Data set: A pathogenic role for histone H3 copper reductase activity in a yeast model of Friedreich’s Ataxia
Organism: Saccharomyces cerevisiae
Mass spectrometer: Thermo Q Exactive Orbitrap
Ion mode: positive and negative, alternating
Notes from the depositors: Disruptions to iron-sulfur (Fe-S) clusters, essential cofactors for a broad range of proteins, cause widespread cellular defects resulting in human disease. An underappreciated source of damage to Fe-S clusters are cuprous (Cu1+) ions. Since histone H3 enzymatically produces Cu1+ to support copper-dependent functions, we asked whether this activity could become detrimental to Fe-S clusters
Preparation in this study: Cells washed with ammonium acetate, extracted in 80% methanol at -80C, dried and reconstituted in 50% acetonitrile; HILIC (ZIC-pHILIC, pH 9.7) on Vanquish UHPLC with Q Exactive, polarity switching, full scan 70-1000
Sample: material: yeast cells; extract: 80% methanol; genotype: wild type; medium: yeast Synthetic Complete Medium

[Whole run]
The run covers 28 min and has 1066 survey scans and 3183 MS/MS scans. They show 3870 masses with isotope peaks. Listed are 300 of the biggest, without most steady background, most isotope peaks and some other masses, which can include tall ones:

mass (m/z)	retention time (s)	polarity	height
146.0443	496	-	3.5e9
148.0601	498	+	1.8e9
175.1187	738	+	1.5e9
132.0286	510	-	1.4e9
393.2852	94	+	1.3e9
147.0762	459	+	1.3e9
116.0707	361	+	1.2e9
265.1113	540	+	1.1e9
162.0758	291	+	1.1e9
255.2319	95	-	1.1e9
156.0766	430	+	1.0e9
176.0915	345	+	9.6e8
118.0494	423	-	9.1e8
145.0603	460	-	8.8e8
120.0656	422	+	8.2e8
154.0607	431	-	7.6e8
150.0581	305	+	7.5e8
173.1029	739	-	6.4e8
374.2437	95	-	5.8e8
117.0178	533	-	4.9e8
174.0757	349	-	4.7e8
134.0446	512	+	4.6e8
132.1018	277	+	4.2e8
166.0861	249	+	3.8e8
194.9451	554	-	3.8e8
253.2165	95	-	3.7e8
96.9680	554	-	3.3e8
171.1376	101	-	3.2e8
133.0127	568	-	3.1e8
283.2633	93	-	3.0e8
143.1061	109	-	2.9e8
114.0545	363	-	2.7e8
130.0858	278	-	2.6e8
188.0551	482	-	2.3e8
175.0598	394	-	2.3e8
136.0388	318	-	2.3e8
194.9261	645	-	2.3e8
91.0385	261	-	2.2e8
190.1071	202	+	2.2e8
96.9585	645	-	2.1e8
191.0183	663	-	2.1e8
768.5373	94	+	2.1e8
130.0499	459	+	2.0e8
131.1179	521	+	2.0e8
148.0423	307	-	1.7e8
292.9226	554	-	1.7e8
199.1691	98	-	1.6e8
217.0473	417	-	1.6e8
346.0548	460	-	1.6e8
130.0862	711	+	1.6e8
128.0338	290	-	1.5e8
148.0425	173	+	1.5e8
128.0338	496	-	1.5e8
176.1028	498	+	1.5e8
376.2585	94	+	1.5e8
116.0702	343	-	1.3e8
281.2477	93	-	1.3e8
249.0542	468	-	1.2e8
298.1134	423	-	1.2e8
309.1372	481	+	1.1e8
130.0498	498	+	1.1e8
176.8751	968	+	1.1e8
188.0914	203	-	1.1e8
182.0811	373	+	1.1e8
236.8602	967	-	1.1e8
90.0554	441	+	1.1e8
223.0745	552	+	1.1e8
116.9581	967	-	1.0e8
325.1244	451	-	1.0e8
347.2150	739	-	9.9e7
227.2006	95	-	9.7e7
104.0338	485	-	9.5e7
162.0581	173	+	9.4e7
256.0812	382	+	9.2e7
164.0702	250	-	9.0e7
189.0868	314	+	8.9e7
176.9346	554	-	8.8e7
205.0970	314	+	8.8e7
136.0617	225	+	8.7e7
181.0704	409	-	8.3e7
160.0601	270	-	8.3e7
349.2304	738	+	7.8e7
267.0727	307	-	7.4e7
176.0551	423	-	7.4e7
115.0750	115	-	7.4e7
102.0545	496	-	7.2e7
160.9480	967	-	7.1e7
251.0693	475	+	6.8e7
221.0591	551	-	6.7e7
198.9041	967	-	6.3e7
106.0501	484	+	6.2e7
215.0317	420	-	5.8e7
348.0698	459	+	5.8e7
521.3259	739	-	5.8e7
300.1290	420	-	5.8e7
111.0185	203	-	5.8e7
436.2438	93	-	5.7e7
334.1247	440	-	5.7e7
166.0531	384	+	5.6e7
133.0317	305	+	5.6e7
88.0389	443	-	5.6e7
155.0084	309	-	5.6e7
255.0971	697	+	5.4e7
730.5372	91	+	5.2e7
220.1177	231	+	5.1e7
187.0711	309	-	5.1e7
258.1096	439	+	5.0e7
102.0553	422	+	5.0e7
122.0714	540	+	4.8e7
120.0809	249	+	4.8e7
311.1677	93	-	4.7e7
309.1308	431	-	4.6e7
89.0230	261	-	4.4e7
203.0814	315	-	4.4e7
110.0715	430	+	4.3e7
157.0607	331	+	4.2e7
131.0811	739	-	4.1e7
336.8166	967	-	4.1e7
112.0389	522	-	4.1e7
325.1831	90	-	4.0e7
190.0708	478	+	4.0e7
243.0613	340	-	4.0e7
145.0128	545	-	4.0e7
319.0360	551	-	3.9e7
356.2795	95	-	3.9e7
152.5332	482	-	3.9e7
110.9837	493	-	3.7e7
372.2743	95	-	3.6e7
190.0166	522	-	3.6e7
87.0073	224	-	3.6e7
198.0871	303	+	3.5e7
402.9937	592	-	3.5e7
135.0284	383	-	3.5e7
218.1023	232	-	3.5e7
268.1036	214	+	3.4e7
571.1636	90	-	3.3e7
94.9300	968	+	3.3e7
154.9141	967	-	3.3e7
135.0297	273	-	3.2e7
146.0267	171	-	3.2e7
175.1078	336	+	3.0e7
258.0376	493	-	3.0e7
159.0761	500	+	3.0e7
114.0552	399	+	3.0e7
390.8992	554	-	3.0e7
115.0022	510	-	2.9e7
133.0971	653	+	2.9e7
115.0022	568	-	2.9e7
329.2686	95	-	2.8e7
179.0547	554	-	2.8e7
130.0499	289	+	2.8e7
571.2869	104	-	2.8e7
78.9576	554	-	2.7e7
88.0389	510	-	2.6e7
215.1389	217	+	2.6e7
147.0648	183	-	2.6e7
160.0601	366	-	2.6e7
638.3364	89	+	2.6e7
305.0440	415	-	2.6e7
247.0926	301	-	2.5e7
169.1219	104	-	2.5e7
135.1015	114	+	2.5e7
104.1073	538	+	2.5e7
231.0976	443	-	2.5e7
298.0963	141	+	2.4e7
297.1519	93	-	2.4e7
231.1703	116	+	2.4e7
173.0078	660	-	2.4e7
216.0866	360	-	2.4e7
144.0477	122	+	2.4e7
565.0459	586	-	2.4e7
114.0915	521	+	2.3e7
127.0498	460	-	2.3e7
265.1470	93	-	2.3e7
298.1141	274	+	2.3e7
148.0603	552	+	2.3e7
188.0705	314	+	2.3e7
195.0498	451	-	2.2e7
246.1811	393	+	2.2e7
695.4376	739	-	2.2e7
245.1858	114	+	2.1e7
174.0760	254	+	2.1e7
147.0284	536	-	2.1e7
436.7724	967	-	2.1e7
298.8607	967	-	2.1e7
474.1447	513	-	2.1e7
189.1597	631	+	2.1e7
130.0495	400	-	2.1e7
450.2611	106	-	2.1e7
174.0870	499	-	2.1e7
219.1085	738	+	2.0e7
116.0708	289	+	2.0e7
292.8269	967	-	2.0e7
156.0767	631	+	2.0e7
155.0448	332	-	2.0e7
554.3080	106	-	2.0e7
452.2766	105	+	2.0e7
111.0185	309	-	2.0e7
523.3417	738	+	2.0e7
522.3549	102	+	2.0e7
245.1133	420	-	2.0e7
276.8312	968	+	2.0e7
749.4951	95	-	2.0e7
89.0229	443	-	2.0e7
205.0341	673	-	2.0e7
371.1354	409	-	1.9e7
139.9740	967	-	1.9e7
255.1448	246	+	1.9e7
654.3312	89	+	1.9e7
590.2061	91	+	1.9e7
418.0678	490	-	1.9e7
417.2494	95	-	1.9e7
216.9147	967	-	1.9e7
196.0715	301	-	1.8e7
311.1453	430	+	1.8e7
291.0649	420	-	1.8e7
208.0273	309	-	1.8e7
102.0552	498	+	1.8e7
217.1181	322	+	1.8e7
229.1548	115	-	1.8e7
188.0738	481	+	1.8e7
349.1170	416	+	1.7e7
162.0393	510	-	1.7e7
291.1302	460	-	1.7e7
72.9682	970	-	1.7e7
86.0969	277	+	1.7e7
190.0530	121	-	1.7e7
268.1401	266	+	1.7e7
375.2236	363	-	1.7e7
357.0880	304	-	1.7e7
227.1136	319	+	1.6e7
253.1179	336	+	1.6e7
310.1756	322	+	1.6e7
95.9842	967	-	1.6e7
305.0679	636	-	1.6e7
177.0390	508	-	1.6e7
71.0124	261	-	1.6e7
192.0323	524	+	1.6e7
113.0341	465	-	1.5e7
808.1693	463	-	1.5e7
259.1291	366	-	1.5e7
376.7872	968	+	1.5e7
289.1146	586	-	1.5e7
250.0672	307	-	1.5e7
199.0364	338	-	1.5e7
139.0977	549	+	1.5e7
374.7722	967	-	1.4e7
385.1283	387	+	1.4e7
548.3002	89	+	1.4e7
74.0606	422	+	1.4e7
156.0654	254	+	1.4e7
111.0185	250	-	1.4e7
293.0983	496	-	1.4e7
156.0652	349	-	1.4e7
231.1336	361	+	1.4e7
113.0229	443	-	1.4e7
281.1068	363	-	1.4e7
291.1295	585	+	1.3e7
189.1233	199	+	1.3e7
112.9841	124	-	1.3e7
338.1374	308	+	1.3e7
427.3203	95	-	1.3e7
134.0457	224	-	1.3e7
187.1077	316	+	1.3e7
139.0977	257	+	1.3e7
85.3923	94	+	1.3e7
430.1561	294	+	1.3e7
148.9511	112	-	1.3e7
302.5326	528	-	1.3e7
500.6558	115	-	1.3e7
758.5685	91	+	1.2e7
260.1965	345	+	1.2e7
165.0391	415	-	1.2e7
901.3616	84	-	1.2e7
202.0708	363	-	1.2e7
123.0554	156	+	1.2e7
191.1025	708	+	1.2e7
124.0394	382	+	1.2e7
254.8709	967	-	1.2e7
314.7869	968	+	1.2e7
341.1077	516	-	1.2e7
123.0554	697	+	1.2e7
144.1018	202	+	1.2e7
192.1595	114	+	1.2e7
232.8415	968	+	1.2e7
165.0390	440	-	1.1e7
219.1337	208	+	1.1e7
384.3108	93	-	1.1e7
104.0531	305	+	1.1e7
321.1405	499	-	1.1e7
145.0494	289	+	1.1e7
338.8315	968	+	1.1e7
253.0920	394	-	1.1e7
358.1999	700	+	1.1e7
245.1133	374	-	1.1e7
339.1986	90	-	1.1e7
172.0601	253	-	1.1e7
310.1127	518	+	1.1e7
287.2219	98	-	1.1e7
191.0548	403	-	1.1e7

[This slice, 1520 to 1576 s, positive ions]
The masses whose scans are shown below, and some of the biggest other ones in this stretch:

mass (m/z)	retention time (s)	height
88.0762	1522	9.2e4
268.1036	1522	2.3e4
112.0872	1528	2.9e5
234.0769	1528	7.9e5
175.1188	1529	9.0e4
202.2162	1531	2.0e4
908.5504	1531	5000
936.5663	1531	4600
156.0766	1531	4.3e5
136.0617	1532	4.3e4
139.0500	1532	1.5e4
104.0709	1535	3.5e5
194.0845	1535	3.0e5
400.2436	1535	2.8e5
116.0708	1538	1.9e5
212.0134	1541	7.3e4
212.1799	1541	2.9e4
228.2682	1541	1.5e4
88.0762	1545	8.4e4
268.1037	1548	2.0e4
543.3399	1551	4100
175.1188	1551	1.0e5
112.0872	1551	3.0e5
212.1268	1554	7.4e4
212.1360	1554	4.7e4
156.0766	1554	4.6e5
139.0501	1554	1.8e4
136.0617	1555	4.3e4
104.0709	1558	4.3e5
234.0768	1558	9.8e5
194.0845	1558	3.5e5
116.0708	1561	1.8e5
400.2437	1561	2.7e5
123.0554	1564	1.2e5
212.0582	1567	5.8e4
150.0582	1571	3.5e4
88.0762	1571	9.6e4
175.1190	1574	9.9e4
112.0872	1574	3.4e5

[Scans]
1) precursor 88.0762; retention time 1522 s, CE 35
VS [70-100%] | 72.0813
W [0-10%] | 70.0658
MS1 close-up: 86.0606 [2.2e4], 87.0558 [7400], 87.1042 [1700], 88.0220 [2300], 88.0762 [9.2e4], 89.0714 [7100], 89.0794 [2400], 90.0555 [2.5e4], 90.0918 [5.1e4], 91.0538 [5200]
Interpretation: Best ion formula, uncertain: C4H10NO+.

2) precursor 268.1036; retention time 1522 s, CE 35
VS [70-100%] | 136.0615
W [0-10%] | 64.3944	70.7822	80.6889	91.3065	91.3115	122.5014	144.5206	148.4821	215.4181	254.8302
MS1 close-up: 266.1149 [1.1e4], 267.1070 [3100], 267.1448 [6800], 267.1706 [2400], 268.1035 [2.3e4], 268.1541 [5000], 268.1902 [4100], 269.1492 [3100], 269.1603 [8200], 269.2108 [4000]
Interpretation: Best ion formula, uncertain: C10H14N5O4+. This scan alone may not settle the call.
Chance of each structure for C10H13N5O4 [M+H]+: 2-(hydroxymethyl)-5-(2-imino-1H-purin-9-yl)oxolane-3,4-diol, N=c1nc2c(c[nH]1)ncn2C1OC(CO)C(O)C1O, p=0.08; Adenosine, Nc1ncnc2c1ncn2C1OC(CO)C(O)C1O, p=0.05; Nc1nncc2c1ncn2C1OC(CO)C(O)C1O, p=0.03; not listed, p=0.84
Peak formulas, by exact mass: 136.0615 C5H6N5+

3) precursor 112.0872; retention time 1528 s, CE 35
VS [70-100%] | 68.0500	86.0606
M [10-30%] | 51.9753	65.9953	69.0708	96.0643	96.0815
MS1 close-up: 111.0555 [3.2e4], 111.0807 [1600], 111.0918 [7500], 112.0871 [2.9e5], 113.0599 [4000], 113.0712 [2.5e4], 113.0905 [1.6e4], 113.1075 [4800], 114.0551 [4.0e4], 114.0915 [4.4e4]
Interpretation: Likely formula C5H9N3 ([M+H]+, ion C5H10N3+). Some main peaks are unassigned, so the spectrum may be mixed.

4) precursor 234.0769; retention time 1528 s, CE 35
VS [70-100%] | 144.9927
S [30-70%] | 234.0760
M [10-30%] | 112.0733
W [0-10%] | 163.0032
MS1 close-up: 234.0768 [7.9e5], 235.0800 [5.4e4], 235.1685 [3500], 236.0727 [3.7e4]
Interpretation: Likely formula C7H17NO4S ([M+Na]+, ion C7H17NNaO4S+). Likely class: Organic sulfonic acids and derivatives.
Chance of each structure for C7H17NO4S [M+Na]+: C[N+](C)(CCO)CCCS(=O)(=O)[O-], p=0.33; not listed, p=0.67
Peak formulas, by exact mass: 112.0733 C4H11NNaO+; 144.9927 C3H6NaO3S+ (C4H11NO lost); 163.0032 C3H8NaO4S+ (C4H9N lost); 234.0760 C7H17NNaO4S+ precursor

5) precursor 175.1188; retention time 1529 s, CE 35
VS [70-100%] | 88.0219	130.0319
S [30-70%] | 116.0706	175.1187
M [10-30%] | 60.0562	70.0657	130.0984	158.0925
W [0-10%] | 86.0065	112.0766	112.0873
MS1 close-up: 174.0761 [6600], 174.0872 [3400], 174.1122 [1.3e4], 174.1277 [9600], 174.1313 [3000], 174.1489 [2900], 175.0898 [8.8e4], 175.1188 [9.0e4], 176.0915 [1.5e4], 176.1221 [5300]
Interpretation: Tentatively Arginine, NC(N)=NCCCC(N)C(=O)O (C6H14N4O2, [M+H]+). Some main peaks are unassigned, so the spectrum may be mixed. The spectrum may be mixed.

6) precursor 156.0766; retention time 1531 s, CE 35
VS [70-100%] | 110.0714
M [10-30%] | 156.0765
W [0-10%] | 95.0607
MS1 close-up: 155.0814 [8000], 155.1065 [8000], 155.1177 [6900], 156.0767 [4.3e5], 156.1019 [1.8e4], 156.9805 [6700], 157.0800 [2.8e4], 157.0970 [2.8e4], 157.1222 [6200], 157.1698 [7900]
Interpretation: [M+H]+ of C6H9N3O2; probably histidine, NC(Cc1c[nH]cn1)C(=O)O or a near isomer. Likely class: Carboxylic acids and derivatives.
Chance of each structure for C6H9N3O2 [M+H]+: histidine, NC(Cc1c[nH]cn1)C(=O)O, p=0.45; not listed, p=0.55
Peak formulas, by exact mass: 95.0607 C5H7N2+ (CH3NO2 lost); 110.0714 C5H8N3+ (CH2O2 lost); 156.0765 C6H10N3O2+ precursor

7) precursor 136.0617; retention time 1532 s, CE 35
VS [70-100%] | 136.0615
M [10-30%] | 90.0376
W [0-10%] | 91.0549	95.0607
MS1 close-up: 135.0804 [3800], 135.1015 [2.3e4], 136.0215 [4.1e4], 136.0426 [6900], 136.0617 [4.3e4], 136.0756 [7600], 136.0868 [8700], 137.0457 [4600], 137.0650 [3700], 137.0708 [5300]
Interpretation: Best ion formula, uncertain: C5H6N5+. This scan alone may not settle the call. The spectrum may be mixed.

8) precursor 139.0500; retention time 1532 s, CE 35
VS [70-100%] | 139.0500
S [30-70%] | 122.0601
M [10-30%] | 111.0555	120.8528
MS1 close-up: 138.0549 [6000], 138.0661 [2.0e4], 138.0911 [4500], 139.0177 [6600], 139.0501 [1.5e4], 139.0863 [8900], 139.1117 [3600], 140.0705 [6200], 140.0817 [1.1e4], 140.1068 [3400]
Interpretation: Best ion formula, uncertain: C6H7N2O2+. The spectrum may be mixed.

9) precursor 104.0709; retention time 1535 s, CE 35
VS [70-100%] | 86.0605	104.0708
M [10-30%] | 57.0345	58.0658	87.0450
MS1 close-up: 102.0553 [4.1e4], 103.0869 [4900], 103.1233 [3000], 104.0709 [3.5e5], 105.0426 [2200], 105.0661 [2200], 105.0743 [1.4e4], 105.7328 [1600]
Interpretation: Tentatively 3-aminoisobutanoic acid, CC(CN)C(=O)O or a related isomer (C4H9NO2, [M+H]+).
Chance of each structure for C4H9NO2 [M+H]+: 3-aminoisobutanoic acid, CC(CN)C(=O)O, p=0.40; not listed, p=0.60
Peak formulas, by exact mass: 57.0345 C3H5O+ (CH5NO lost); 58.0658 C3H8N+ (CH2O2 lost); 86.0605 C4H8NO+ (H2O lost); 87.0450 C4H7O2+ (NH3 lost); 104.0708 C4H10NO2+ precursor

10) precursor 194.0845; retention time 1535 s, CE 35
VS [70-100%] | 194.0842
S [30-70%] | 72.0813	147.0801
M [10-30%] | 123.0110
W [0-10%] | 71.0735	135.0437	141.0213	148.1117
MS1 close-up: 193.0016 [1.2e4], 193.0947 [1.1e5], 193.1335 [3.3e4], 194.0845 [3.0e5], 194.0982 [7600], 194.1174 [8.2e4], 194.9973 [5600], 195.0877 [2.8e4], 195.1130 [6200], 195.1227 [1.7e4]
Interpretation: Best ion formula, uncertain: C7H16NO3S+.
Peak formulas, by exact mass: 72.0813 C4H10N+; 123.0110 C3H7O3S+ (C4H9N lost); 194.0842 C7H16NO3S+ precursor

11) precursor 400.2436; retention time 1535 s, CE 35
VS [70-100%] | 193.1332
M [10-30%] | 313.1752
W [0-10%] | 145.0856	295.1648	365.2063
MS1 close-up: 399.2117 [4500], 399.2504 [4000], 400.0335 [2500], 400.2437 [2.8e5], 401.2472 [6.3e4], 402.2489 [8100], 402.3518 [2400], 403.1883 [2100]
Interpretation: Tentative formulas, best first: C19H34N3O6+, score 0.62. If right, neutral C19H33N3O6, [M+H]+. Under C19H34N3O6+: fragments: 365.2063 C19H29N2O5+, 313.1752 C15H25N2O5+, 295.1648 C15H23N2O4+, 193.1332 C11H17N2O+, 145.0856 C7H13O3+.

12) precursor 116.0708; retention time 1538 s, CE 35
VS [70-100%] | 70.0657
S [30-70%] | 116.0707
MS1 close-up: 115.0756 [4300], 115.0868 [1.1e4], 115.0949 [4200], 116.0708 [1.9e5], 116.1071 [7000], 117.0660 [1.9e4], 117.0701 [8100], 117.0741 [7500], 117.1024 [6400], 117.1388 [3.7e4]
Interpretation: Likely formula C5H9NO2 ([M+H]+, ion C5H10NO2+). Likely class: Carboxylic acids and derivatives.
Chance of each structure for C5H9NO2 [M+H]+: Proline, O=C(O)C1CCCN1, p=0.32; not listed, p=0.68
Peak formulas, by exact mass: 70.0657 C4H8N+ (CH2O2 lost); 116.0707 C5H10NO2+ precursor

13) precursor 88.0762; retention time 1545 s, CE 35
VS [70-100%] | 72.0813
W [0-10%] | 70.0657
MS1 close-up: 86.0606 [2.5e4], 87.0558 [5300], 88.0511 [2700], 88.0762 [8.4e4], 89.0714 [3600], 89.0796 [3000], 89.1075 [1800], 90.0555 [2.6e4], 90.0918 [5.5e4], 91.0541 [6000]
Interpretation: The ion is C4H10NO+.

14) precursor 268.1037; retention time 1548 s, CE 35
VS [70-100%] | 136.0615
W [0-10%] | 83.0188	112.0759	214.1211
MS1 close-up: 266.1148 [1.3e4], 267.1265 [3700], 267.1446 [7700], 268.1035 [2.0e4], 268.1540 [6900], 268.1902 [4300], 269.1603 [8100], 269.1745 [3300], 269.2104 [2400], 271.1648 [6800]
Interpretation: Likely formula C10H13N5O4 ([M+H]+, ion C10H14N5O4+).
Chance of each structure for C10H13N5O4 [M+H]+: Adenosine, Nc1ncnc2c1ncn2C1OC(CO)C(O)C1O, p=0.27; 2-(hydroxymethyl)-5-(2-imino-1H-purin-9-yl)oxolane-3,4-diol, N=c1nc2c(c[nH]1)ncn2C1OC(CO)C(O)C1O, p=0.04; not listed, p=0.69
Peak formulas, by exact mass: 112.0759 C6H10NO+; 136.0615 C5H6N5+

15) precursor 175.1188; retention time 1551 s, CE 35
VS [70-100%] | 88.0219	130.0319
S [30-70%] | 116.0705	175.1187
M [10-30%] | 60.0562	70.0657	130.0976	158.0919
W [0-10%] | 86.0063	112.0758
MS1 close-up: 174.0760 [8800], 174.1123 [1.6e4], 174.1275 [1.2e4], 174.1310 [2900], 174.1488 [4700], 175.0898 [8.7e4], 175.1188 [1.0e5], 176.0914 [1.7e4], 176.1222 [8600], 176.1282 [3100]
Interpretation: Tentatively Arginine, NC(N)=NCCCC(N)C(=O)O (C6H14N4O2, [M+H]+). Some main peaks are unassigned, so the spectrum may be mixed. The spectrum may be mixed.

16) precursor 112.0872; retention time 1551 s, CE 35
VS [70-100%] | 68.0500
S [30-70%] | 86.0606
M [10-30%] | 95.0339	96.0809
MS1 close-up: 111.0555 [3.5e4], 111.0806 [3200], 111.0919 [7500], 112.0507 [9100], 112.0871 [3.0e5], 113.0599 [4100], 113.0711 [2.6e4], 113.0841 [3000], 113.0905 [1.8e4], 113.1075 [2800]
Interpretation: Likely formula C5H9N3 ([M+H]+, ion C5H10N3+). Some main peaks are unassigned, so the spectrum may be mixed.

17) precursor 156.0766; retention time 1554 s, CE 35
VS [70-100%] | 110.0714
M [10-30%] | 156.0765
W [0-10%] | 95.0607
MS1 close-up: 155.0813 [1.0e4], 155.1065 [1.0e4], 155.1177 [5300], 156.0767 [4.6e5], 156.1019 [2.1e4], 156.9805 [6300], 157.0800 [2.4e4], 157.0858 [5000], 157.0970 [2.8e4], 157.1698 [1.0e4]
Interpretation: [M+H]+ of C6H9N3O2; probably histidine, NC(Cc1c[nH]cn1)C(=O)O or a near isomer. Likely class: Carboxylic acids and derivatives.
Chance of each structure for C6H9N3O2 [M+H]+: histidine, NC(Cc1c[nH]cn1)C(=O)O, p=0.45; not listed, p=0.55
Peak formulas, by exact mass: 95.0607 C5H7N2+ (CH3NO2 lost); 110.0714 C5H8N3+ (CH2O2 lost); 156.0765 C6H10N3O2+ precursor

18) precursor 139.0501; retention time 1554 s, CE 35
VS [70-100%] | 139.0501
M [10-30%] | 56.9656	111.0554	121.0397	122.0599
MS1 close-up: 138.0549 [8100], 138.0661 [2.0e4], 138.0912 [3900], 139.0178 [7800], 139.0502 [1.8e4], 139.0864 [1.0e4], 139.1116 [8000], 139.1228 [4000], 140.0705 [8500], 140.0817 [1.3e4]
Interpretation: Likely formula C6H6N2O2 ([M+H]+, ion C6H7N2O2+). The spectrum may be mixed.
Chance of each structure for C6H6N2O2 [M+H]+: 5,7-dihydro-1H-pyrrolo[3,2-c]oxazin-6-one, O=C1CC2=C(C=CON2)N1, p=0.11; 2-amino-4-oxo-1H-pyridine-3-carbaldehyde, Nc1[nH]ccc(=O)c1C=O, p=0.07; Urocanic acid, O=C(O)C=Cc1cnc[nH]1, p=0.07; not listed, p=0.75
Peak formulas, by exact mass: 111.0554 C5H7N2O+ (CO lost); 121.0397 C6H5N2O+ (H2O lost); 139.0501 C6H7N2O2+ precursor

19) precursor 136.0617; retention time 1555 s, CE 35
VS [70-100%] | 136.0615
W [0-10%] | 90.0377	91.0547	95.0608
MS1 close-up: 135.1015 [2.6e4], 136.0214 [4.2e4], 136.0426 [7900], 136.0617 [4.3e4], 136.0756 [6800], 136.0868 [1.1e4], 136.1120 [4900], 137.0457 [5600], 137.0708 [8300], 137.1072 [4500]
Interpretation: Best ion formula, uncertain: C5H6N5+. This scan alone may not settle the call. The spectrum may be mixed.

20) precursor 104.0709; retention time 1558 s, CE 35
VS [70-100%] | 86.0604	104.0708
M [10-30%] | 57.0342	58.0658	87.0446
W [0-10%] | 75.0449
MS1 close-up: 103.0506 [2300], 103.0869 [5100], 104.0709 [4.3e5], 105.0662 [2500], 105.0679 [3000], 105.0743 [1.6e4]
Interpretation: Tentatively 3-aminoisobutanoic acid, CC(CN)C(=O)O or a related isomer (C4H9NO2, [M+H]+).
Chance of each structure for C4H9NO2 [M+H]+: 3-aminoisobutanoic acid, CC(CN)C(=O)O, p=0.40; not listed, p=0.60
Peak formulas, by exact mass: 57.0342 C3H5O+ (CH5NO lost); 58.0658 C3H8N+ (CH2O2 lost); 75.0449 C3H7O2+ (CH3N lost); 86.0604 C4H8NO+ (H2O lost); 87.0446 C4H7O2+ (NH3 lost); 104.0708 C4H10NO2+ precursor

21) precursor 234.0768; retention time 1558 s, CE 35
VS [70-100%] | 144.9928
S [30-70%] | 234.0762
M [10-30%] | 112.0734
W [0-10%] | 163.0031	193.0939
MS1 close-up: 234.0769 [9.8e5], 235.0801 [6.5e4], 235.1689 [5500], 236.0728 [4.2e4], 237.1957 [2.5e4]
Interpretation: Likely formula C7H17NO4S ([M+Na]+, ion C7H17NNaO4S+). Likely class: Organic sulfonic acids and derivatives.
Chance of each structure for C7H17NO4S [M+Na]+: C[N+](C)(CCO)CCCS(=O)(=O)[O-], p=0.32; not listed, p=0.68
Peak formulas, by exact mass: 112.0734 C4H11NNaO+; 144.9928 C3H6NaO3S+ (C4H11NO lost); 163.0031 C3H8NaO4S+ (C4H9N lost); 234.0762 C7H17NNaO4S+ precursor

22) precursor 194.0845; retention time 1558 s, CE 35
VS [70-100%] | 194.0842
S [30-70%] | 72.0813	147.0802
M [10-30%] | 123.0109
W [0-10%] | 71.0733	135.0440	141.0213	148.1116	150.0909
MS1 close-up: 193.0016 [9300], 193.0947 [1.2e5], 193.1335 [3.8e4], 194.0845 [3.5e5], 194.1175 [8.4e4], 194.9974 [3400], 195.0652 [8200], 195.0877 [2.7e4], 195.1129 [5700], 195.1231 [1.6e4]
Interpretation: Best ion formula, uncertain: C7H16NO3S+.
Peak formulas, by exact mass: 72.0813 C4H10N+; 123.0109 C3H7O3S+ (C4H9N lost); 194.0842 C7H16NO3S+ precursor

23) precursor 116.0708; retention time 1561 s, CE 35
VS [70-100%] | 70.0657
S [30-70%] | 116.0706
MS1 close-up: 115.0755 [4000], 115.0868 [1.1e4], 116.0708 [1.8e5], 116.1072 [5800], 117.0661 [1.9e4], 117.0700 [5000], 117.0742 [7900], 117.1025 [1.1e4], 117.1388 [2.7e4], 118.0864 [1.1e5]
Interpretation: Likely formula C5H9NO2 ([M+H]+, ion C5H10NO2+). Likely class: Carboxylic acids and derivatives.
Chance of each structure for C5H9NO2 [M+H]+: Proline, O=C(O)C1CCCN1, p=0.27; not listed, p=0.73
Peak formulas, by exact mass: 70.0657 C4H8N+ (CH2O2 lost); 116.0706 C5H10NO2+ precursor

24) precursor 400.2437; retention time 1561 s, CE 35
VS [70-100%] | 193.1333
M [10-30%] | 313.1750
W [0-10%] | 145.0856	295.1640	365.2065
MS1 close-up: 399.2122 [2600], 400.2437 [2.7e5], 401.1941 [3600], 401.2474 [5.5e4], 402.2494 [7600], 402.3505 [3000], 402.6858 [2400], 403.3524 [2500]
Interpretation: Tentative formulas, best first: C19H34N3O6+, score 0.62. If right, neutral C19H33N3O6, [M+H]+. Under C19H34N3O6+: assigned product ions: 365.2065 C19H29N2O5+, 313.1750 C15H25N2O5+, 295.1640 C15H23N2O4+, 193.1333 C11H17N2O+, 145.0856 C7H13O3+.

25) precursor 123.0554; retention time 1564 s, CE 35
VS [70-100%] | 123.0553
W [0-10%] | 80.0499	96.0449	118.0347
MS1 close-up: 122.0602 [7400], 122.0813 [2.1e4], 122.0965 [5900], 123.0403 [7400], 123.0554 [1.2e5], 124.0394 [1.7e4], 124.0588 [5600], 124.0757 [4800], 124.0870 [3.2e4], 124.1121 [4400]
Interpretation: Likely formula C6H6N2O ([M+H]+, ion C6H7N2O+).
Chance of each structure for C6H6N2O [M+H]+: Nicotinamide, NC(=O)c1cccnc1, p=0.44; Isonicotinamide, NC(=O)c1ccncc1, p=0.26; not listed, p=0.30
Peak formulas, by exact mass: 80.0499 C5H6N+ (HNCO lost); 96.0449 C5H6NO+ (HCN lost); 123.0553 C6H7N2O+ precursor

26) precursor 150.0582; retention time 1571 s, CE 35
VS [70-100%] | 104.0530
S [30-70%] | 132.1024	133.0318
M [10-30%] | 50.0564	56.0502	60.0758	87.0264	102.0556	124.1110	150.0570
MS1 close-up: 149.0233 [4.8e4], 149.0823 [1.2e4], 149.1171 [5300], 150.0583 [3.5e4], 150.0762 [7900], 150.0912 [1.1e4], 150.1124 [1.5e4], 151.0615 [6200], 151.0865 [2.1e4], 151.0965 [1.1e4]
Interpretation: Losses from the precursor: NH3 to 133.0318, CH2O2 to 104.0530. By mass alone: 102.0556 C4H8NO2+, 56.0502 C3H6N+. The spectrum may be mixed.

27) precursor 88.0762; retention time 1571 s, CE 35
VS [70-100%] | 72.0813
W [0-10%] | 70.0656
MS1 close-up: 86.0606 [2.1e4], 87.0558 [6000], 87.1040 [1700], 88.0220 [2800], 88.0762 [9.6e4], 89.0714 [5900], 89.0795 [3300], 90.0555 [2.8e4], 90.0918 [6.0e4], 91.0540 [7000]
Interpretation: The ion is C4H10NO+.

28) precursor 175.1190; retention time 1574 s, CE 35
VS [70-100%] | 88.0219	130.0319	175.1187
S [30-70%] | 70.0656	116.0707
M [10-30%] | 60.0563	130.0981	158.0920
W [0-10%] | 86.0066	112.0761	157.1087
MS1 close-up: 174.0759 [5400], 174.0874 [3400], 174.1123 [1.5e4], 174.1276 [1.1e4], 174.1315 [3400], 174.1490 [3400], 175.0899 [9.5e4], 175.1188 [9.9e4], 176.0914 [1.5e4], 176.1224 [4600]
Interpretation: Tentatively Arginine, NC(N)=NCCCC(N)C(=O)O (C6H14N4O2, [M+H]+). The spectrum may be mixed.

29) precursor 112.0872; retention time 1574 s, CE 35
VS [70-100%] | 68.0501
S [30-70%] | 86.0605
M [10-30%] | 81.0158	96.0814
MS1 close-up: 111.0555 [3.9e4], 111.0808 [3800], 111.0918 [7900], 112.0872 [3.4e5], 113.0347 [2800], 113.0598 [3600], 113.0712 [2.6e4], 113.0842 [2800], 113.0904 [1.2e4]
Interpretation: Likely formula C5H9N3 ([M+H]+, ion C5H10N3+).
Chance of each structure for C5H9N3 [M+H]+: Histamine, NCCc1c[nH]cn1, p=0.24; not listed, p=0.76
Peak formulas, by exact mass: 68.0501 C4H6N+ (CH4N2 lost)

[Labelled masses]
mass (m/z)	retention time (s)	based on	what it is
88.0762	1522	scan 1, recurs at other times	tentatively C4H10NO+ (perhaps background, or a peak's tail)
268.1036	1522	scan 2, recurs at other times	tentatively C10H14N5O4+ (perhaps background, or a peak's tail)
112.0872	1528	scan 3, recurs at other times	probably C5H9N3 [M+H]+ (the spectrum may be mixed) (perhaps background, or a peak's tail)
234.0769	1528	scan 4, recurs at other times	probably C7H17NO4S [M+Na]+ (perhaps background, or a peak's tail)
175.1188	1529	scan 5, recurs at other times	tentatively Arginine, C6H14N4O2 [M+H]+ (the spectrum may be mixed) (perhaps background, or a peak's tail)
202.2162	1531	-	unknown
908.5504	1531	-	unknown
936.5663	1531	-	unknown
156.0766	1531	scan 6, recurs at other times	likely histidine or an isomer, C6H9N3O2 [M+H]+ (perhaps background, or a peak's tail)
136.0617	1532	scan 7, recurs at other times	tentatively C5H6N5+ (the spectrum may be mixed) (perhaps background, or a peak's tail)
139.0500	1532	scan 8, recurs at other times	tentatively C6H7N2O2+ (the spectrum may be mixed) (perhaps background, or a peak's tail)
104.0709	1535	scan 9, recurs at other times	tentatively 3-aminoisobutanoic acid or an isomer, C4H9NO2 [M+H]+ (perhaps background, or a peak's tail)
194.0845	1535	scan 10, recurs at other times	tentatively C7H16NO3S+ (perhaps background, or a peak's tail)
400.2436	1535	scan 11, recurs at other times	unknown (perhaps background, or a peak's tail)
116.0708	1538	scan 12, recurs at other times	probably C5H9NO2 [M+H]+ (perhaps background, or a peak's tail)
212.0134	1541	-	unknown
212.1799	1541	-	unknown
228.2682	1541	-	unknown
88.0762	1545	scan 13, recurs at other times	probably C4H10NO+ (perhaps background, or a peak's tail)
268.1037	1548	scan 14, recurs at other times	probably C10H13N5O4 [M+H]+ (perhaps background, or a peak's tail)
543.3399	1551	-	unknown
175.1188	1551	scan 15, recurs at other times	tentatively Arginine, C6H14N4O2 [M+H]+ (the spectrum may be mixed) (perhaps background, or a peak's tail)
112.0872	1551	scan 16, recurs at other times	probably C5H9N3 [M+H]+ (the spectrum may be mixed) (perhaps background, or a peak's tail)
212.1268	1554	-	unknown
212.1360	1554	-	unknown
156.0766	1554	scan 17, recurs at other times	likely histidine or an isomer, C6H9N3O2 [M+H]+ (perhaps background, or a peak's tail)
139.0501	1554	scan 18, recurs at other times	probably C6H6N2O2 [M+H]+ (the spectrum may be mixed) (perhaps background, or a peak's tail)
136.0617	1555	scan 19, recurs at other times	tentatively C5H6N5+ (the spectrum may be mixed) (perhaps background, or a peak's tail)
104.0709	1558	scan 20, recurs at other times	tentatively 3-aminoisobutanoic acid or an isomer, C4H9NO2 [M+H]+ (perhaps background, or a peak's tail)
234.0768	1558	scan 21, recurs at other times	probably C7H17NO4S [M+Na]+ (perhaps background, or a peak's tail)
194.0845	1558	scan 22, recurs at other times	tentatively C7H16NO3S+ (perhaps background, or a peak's tail)
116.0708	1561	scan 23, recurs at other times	probably C5H9NO2 [M+H]+ (perhaps background, or a peak's tail)
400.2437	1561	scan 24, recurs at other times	unknown (perhaps background, or a peak's tail)
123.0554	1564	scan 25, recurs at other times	probably C6H6N2O [M+H]+ (perhaps background, or a peak's tail)
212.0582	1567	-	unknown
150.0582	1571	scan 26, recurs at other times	unknown (perhaps background, or a peak's tail)
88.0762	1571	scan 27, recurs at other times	probably C4H10NO+ (perhaps background, or a peak's tail)
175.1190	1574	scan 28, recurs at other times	tentatively Arginine, C6H14N4O2 [M+H]+ (the spectrum may be mixed) (perhaps background, or a peak's tail)
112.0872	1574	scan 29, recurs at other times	probably C5H9N3 [M+H]+ (perhaps background, or a peak's tail)